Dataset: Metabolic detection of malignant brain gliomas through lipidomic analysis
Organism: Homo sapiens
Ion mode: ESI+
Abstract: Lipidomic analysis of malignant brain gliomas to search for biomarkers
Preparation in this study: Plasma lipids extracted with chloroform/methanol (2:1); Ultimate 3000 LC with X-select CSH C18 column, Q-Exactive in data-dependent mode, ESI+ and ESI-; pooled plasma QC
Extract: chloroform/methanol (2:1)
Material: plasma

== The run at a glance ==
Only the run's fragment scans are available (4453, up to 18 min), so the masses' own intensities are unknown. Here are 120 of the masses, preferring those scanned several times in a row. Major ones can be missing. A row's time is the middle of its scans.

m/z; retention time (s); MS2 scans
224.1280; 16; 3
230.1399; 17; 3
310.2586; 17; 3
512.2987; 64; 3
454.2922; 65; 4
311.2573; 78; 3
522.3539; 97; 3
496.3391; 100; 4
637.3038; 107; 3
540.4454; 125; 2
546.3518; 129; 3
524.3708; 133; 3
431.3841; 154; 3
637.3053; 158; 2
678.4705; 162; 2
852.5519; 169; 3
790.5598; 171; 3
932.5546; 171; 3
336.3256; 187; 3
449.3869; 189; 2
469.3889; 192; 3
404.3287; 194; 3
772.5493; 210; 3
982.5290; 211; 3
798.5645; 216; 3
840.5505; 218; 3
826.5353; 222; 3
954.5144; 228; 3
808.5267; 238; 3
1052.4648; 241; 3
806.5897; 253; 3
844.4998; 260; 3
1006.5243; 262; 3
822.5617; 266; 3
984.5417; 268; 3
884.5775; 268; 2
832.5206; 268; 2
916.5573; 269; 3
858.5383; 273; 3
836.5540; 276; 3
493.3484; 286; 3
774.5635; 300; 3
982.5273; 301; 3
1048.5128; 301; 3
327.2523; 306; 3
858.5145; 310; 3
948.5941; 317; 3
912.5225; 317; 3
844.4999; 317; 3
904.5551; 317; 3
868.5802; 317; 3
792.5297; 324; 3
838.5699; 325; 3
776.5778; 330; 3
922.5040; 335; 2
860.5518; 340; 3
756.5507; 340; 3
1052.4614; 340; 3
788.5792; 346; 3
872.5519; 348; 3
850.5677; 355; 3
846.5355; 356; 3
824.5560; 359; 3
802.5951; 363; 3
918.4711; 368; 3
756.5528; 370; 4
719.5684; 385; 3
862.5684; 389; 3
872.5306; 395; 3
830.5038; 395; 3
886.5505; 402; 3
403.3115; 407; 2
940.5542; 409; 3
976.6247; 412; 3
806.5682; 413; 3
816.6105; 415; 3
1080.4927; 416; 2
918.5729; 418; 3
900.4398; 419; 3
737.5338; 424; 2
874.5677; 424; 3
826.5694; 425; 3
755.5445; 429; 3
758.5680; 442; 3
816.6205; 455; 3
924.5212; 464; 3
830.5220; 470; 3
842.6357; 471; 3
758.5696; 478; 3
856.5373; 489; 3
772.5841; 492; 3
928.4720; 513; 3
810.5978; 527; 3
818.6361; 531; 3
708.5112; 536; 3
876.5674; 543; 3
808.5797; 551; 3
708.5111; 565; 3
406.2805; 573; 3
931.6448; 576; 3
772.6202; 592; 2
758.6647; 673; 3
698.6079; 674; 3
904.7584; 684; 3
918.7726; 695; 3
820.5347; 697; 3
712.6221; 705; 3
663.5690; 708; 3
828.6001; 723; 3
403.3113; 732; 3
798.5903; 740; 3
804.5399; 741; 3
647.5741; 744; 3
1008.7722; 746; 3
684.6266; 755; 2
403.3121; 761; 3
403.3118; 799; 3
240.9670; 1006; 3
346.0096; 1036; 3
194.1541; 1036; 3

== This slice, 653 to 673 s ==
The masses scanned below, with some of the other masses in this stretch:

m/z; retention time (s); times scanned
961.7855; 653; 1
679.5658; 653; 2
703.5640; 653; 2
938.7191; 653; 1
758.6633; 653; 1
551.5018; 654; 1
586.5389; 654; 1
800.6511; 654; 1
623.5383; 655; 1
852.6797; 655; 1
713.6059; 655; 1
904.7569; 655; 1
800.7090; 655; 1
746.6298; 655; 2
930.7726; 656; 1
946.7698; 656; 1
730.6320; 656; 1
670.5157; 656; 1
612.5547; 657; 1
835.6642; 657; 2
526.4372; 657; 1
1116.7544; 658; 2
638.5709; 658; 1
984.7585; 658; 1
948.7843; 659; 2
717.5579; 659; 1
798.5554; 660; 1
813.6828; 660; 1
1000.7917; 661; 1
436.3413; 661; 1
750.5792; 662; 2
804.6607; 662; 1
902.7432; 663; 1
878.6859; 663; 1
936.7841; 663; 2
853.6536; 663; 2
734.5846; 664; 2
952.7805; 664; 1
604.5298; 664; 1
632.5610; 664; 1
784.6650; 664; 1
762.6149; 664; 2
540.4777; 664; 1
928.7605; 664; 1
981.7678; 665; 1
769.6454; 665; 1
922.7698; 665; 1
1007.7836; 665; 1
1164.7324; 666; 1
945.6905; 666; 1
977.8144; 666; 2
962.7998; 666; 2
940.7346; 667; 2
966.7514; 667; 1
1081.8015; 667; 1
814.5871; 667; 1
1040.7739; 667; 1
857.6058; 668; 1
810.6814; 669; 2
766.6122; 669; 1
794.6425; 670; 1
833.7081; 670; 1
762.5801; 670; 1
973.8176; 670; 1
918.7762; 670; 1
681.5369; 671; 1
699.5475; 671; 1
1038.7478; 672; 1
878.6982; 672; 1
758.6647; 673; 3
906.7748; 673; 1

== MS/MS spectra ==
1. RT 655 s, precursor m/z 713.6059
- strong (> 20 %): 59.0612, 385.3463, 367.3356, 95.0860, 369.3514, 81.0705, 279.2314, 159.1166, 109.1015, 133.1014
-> Ion formula probably C46H81O5+. Estimated probability 0.74.
Annotated peaks:
81.0705 C6H9+
95.0860 C7H11+
109.1015 C8H13+
133.1014 C10H13+
159.1166 C12H15+
279.2314 C18H31O2+
367.3356 C27H43+
369.3514 C27H45+
385.3463 C27H45O+

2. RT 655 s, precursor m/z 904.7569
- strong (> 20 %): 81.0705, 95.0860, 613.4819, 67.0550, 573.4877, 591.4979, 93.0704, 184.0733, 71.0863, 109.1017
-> Small ions: 109.1017 C8H13+, 95.0860 C7H11+, 93.0704 C7H9+, 81.0705 C6H9+, 71.0863 C5H11+, 67.0550 C5H7+.

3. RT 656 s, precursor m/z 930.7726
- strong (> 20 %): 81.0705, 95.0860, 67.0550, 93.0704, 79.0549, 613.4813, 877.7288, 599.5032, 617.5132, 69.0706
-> Small ions: 95.0860 C7H11+, 93.0704 C7H9+, 81.0705 C6H9+, 79.0549 C6H7+, 69.0706 C5H9+, 67.0550 C5H7+.

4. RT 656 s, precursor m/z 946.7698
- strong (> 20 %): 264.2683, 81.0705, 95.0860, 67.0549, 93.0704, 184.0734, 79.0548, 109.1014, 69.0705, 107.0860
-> Small ions: 109.1014 C8H13+, 107.0860 C8H11+, 95.0860 C7H11+, 93.0704 C7H9+, 81.0705 C6H9+, 79.0548 C6H7+, 69.0705 C5H9+, 67.0549 C5H7+.

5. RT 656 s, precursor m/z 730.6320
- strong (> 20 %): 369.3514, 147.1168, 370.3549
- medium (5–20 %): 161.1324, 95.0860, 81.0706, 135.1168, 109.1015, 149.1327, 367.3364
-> Likely formula C46H80O5 ([M+NH4]+, ion C46H84NO5+). A better scan would help confirm this. Estimated probability 0.77.
Annotated peaks:
81.0706 C6H9+
95.0860 C7H11+
109.1015 C8H13+
135.1168 C10H15+
147.1168 C11H15+
149.1327 C11H17+
161.1324 C12H17+
367.3364 C27H43+
369.3514 C27H45+

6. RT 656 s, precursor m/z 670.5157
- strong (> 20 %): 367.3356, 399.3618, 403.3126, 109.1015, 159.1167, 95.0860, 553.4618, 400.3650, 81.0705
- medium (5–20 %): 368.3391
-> Small ions: 159.1167 C12H15+, 109.1015 C8H13+, 95.0860 C7H11+, 81.0705 C6H9+.

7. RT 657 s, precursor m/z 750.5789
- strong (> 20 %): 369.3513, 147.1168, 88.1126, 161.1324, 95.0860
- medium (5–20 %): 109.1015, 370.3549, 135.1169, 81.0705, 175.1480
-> Candidate ion formulas, none certain: C51H76NO3+ 0.15. Small ions: 161.1324 C12H17+, 147.1168 C11H15+, 135.1169 C10H15+, 109.1015 C8H13+, 95.0860 C7H11+, 88.1126 C5H14N+, 81.0705 C6H9+.

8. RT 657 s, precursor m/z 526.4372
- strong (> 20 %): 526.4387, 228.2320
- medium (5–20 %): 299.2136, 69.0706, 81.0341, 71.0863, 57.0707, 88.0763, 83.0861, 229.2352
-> Candidate ion formulas, none certain: C31H61NO3P+ 0.12. Small ions: 88.0763 C4H10NO+, 83.0861 C6H11+, 81.0341 C5H5O+, 71.0863 C5H11+, 69.0706 C5H9+, 57.0707 C4H9+.

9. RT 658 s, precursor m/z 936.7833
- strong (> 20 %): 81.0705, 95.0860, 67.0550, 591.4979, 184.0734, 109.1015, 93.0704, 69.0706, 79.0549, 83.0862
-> Small ions: 109.1015 C8H13+, 95.0860 C7H11+, 93.0704 C7H9+, 83.0862 C6H11+, 81.0705 C6H9+, 79.0549 C6H7+, 69.0706 C5H9+, 67.0550 C5H7+.

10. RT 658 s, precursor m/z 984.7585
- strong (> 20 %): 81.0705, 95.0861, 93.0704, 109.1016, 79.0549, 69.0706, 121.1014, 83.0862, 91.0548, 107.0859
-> Small ions: 121.1014 C9H13+, 109.1016 C8H13+, 107.0859 C8H11+, 95.0861 C7H11+, 93.0704 C7H9+, 91.0548 C7H7+, 83.0862 C6H11+, 81.0705 C6H9+, 79.0549 C6H7+, 69.0706 C5H9+. Commonly read as 91.0548 (benzyl or tropylium), though other structures fit.

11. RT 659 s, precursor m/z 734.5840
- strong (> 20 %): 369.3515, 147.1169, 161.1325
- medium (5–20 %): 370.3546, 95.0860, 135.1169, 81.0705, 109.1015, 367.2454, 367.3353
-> Ion formula probably C42H81NNaO7+. Another ion of the same compound would help confirm this. Estimated probability 0.51.
Annotated peaks:
81.0705 C6H9+
95.0860 C7H11+
109.1015 C8H13+
135.1169 C10H15+
147.1169 C11H15+
161.1325 C12H17+

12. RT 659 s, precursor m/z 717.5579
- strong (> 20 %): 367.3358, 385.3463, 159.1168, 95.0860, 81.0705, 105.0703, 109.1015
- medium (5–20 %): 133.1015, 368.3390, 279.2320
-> Candidate ion formulas, none certain: C39H77N2O9+ 0.09. Small ions: 159.1168 C12H15+, 133.1015 C10H13+, 109.1015 C8H13+, 105.0703 C8H9+, 95.0860 C7H11+, 81.0705 C6H9+.

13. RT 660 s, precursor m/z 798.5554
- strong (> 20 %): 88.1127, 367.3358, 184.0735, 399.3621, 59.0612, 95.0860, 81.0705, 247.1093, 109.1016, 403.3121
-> Small ions: 109.1016 C8H13+, 95.0860 C7H11+, 88.1127 C5H14N+, 81.0705 C6H9+, 59.0612 C2H7N2+.

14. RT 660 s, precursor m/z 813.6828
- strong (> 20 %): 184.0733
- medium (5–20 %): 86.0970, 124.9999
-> [M+H]+ of SM 42:2;O2, C47H93N2O6P (rule-based lipid annotation).
Annotated peaks:
86.0970 C5H12N+
124.9999 C2H6O4P+

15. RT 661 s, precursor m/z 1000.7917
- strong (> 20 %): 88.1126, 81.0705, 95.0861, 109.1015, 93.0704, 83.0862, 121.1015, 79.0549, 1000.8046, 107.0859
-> Small ions: 121.1015 C9H13+, 109.1015 C8H13+, 107.0859 C8H11+, 95.0861 C7H11+, 93.0704 C7H9+, 88.1126 C5H14N+, 83.0862 C6H11+, 81.0705 C6H9+, 79.0549 C6H7+.

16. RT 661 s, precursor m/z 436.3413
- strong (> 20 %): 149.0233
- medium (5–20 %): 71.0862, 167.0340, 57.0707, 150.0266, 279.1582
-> Likely formula C26H42O4 ([M+NH4]+, ion C26H46NO4+). Estimated probability 0.92. Class: Benzene and substituted derivatives.
Structure candidates for C26H42O4 [M+NH4]+, most likely first:
Dinonyl phthalate, CCCCCCCCCOC(=O)c1ccccc1C(=O)OCCCCCCCCC, p=0.11
Octyl decyl phthalate, CCCCCCCCCCOC(=O)c1ccccc1C(=O)OCCCCCCCC, p=0.05
1-O-heptyl 2-O-undecyl benzene-1,2-dicarboxylate, CCCCCCCCCCCOC(=O)c1ccccc1C(=O)OCCCCCCC, p=0.04
bis(2-ethylheptyl) benzene-1,2-dicarboxylate, CCCCCC(CC)COC(=O)c1ccccc1C(=O)OCC(CC)CCCCC, p=0.03
something else, p=0.77
Annotated peaks:
57.0707 C4H9+
71.0862 C5H11+
149.0233 C8H5O3+
167.0340 C8H7O4+
279.1582 C16H23O4+

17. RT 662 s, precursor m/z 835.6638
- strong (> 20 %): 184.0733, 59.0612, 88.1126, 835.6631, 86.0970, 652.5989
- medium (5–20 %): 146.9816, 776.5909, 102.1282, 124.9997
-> Elutes with scan 14, and together they fit one molecule, C47H93N2O6P, as [M+H]+ there and [M+Na]+ here. That would make the ion C47H93N2NaO6P+.
Annotated peaks:
59.0612 C2H7N2+
86.0970 C5H12N+
88.1126 C5H14N+
102.1282 C6H16N+
776.5909 C44H84NNaO6P+
835.6631 C47H93N2NaO6P+ precursor

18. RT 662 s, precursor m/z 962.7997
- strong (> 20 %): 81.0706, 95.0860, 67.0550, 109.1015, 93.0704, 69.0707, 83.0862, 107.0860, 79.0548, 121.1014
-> Small ions: 121.1014 C9H13+, 109.1015 C8H13+, 107.0860 C8H11+, 95.0860 C7H11+, 93.0704 C7H9+, 83.0862 C6H11+, 81.0706 C6H9+, 79.0548 C6H7+, 69.0707 C5H9+, 67.0550 C5H7+.

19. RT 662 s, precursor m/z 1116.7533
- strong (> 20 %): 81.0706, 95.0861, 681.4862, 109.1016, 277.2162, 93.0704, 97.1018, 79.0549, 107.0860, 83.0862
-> Small ions: 109.1016 C8H13+, 107.0860 C8H11+, 97.1018 C7H13+, 95.0861 C7H11+, 93.0704 C7H9+, 83.0862 C6H11+, 81.0706 C6H9+, 79.0549 C6H7+.

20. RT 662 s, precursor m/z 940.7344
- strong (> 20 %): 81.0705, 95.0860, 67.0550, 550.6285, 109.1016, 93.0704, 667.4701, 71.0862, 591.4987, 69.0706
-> Small ions: 109.1016 C8H13+, 95.0860 C7H11+, 93.0704 C7H9+, 81.0705 C6H9+, 71.0862 C5H11+, 69.0706 C5H9+, 67.0550 C5H7+.

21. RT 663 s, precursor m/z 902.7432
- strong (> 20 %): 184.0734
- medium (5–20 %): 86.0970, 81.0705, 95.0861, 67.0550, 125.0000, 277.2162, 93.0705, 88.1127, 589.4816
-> Small ions: 95.0861 C7H11+, 93.0705 C7H9+, 88.1127 C5H14N+, 86.0970 C5H12N+, 81.0705 C6H9+, 67.0550 C5H7+.

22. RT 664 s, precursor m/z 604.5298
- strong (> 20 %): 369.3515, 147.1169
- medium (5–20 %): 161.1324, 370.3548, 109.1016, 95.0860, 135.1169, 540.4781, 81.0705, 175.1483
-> Likely formula C38H66O4 ([M+NH4]+, ion C38H70NO4+). Estimated probability 0.86. Class: Steroids and steroid derivatives.
Annotated peaks:
81.0705 C6H9+
95.0860 C7H11+
109.1016 C8H13+
135.1169 C10H15+
147.1169 C11H15+
161.1324 C12H17+
175.1483 C13H19+
369.3515 C27H45+
540.4781 C36H62NO2+

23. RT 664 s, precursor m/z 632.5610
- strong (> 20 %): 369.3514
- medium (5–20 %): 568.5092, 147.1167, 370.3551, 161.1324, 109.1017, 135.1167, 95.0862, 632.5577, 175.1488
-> Ion formula probably C40H74NO4+. Estimated probability 0.74.
Annotated peaks:
95.0862 C7H11+
109.1017 C8H13+
135.1167 C10H15+
147.1167 C11H15+
161.1324 C12H17+
175.1488 C13H19+
369.3514 C27H45+
568.5092 C38H66NO2+
632.5577 C40H74NO4+ precursor

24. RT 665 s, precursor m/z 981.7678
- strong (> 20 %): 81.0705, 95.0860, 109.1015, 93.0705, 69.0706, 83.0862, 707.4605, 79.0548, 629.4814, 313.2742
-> Small ions: 109.1015 C8H13+, 95.0860 C7H11+, 93.0705 C7H9+, 83.0862 C6H11+, 81.0705 C6H9+, 79.0548 C6H7+, 69.0706 C5H9+.

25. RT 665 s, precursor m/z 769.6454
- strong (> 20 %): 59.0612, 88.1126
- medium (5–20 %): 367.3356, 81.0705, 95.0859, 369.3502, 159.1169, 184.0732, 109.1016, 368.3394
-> Small ions: 159.1169 C12H15+, 109.1016 C8H13+, 95.0859 C7H11+, 88.1126 C5H14N+, 81.0705 C6H9+, 59.0612 C2H7N2+.

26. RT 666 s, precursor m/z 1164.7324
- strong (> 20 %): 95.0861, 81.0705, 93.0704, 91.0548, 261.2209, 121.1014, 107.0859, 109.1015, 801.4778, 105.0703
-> Small ions: 121.1014 C9H13+, 109.1015 C8H13+, 107.0859 C8H11+, 105.0703 C8H9+, 95.0861 C7H11+, 93.0704 C7H9+, 91.0548 C7H7+, 81.0705 C6H9+. Commonly read as 91.0548 (benzyl or tropylium), though other structures fit.

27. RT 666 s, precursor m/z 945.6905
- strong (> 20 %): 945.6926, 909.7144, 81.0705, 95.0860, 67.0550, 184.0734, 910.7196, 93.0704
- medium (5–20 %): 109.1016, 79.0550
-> Neutral losses: HCl to 909.7144. Small ions: 109.1016 C8H13+, 95.0860 C7H11+, 93.0704 C7H9+, 81.0705 C6H9+, 79.0550 C6H7+, 67.0550 C5H7+.

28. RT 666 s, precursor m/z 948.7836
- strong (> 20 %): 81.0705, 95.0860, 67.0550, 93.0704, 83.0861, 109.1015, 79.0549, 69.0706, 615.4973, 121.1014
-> Small ions: 121.1014 C9H13+, 109.1015 C8H13+, 95.0860 C7H11+, 93.0704 C7H9+, 83.0861 C6H11+, 81.0705 C6H9+, 79.0549 C6H7+, 69.0706 C5H9+, 67.0550 C5H7+.

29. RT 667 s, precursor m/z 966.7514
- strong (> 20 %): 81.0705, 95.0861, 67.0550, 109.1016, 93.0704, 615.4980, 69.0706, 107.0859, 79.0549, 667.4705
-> Small ions: 109.1016 C8H13+, 107.0859 C8H11+, 95.0861 C7H11+, 93.0704 C7H9+, 81.0705 C6H9+, 79.0549 C6H7+, 69.0706 C5H9+, 67.0550 C5H7+.

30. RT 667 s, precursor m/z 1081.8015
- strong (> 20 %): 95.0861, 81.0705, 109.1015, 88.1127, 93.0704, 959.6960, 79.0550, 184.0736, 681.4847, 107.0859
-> Small ions: 109.1015 C8H13+, 107.0859 C8H11+, 95.0861 C7H11+, 93.0704 C7H9+, 88.1127 C5H14N+, 81.0705 C6H9+, 79.0550 C6H7+.

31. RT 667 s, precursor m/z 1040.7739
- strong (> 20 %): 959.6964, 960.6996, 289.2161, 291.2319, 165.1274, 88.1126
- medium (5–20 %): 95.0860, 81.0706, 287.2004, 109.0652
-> Small ions: 95.0860 C7H11+, 88.1126 C5H14N+, 81.0706 C6H9+.

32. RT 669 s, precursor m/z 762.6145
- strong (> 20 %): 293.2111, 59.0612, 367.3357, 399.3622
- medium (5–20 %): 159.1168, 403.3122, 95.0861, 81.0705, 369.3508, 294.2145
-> Small ions: 159.1168 C12H15+, 95.0861 C7H11+, 81.0705 C6H9+, 59.0612 C2H7N2+.

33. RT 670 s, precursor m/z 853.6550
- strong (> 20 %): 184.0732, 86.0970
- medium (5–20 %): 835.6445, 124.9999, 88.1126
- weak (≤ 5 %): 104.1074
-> Neutral losses: H2O to 835.6445. Small ions: 88.1126 C5H14N+, 86.0970 C5H12N+.

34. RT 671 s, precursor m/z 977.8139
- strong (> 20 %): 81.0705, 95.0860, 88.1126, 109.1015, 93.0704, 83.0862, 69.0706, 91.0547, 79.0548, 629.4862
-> Small ions: 109.1015 C8H13+, 95.0860 C7H11+, 93.0704 C7H9+, 91.0547 C7H7+, 88.1126 C5H14N+, 83.0862 C6H11+, 81.0705 C6H9+, 79.0548 C6H7+, 69.0706 C5H9+. Commonly read as 91.0547 (benzyl or tropylium), though other structures fit.

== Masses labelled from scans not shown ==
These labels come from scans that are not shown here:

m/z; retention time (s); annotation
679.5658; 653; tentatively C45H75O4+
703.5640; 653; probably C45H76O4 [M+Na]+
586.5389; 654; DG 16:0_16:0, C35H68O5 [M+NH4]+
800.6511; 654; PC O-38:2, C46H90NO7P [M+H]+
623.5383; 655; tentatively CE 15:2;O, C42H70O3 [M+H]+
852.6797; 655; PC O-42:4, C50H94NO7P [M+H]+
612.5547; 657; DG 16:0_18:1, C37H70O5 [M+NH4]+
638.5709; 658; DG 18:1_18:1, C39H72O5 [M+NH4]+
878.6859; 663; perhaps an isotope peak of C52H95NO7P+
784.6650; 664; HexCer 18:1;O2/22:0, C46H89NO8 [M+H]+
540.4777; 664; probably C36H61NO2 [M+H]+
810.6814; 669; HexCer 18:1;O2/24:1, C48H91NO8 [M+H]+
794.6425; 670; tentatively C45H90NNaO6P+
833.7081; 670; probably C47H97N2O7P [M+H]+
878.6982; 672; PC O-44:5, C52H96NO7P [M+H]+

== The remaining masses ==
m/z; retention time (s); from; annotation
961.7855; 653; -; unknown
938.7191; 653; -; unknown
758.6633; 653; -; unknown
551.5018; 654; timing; probably [M+H-H2O]+ of the molecule that gives 586.5389 (DG 16:0_16:0)
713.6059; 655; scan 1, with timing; probably [M+H]+ of the molecule that gives 730.6320 (C46H80O5)
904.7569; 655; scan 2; unknown
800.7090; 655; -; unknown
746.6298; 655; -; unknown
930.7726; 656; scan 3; unknown
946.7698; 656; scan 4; unknown
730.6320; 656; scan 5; probably C46H80O5 [M+NH4]+
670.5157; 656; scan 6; unknown
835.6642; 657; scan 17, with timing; probably [M+Na]+ of the molecule that gives 813.6828 (SM 42:2;O2)
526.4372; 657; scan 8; unknown
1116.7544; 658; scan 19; unknown
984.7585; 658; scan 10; unknown
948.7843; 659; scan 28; unknown
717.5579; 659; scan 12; unknown
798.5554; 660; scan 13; unknown
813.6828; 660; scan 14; SM 42:2;O2, C47H93N2O6P [M+H]+
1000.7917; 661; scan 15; unknown
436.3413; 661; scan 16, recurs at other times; probably C26H42O4 [M+NH4]+ (perhaps background, or a peak's tail)
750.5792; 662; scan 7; unknown
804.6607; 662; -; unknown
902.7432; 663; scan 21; unknown
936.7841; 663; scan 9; unknown
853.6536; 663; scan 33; unknown
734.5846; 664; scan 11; tentatively C42H81NNaO7+
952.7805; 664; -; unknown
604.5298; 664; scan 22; probably C38H66O4 [M+NH4]+
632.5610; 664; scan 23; tentatively C40H74NO4+
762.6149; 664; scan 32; unknown
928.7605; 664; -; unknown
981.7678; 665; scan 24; unknown
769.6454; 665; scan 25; unknown
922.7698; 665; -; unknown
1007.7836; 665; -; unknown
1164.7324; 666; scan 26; unknown
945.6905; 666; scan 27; unknown
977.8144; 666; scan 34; unknown
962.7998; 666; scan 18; unknown
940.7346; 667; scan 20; unknown
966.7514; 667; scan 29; unknown
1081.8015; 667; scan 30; unknown
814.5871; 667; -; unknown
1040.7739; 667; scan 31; unknown
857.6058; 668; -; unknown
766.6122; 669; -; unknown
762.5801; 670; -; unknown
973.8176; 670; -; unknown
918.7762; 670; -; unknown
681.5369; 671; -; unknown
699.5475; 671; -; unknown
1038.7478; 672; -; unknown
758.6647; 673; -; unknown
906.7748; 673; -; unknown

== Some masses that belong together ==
- At 654 s, 2 masses probably come from one molecule, DG 16:0_16:0 (C35H68O5): 586.5389 [M+NH4]+ and 551.5018 [M+H-H2O]+.
- At 656 s, 2 masses probably come from one molecule, C46H80O5: 730.6320 [M+NH4]+ and 713.6059 [M+H]+.
- At 660 s, 2 masses probably come from one molecule, SM 42:2;O2 (C47H93N2O6P): 813.6828 [M+H]+ and 835.6642 [M+Na]+.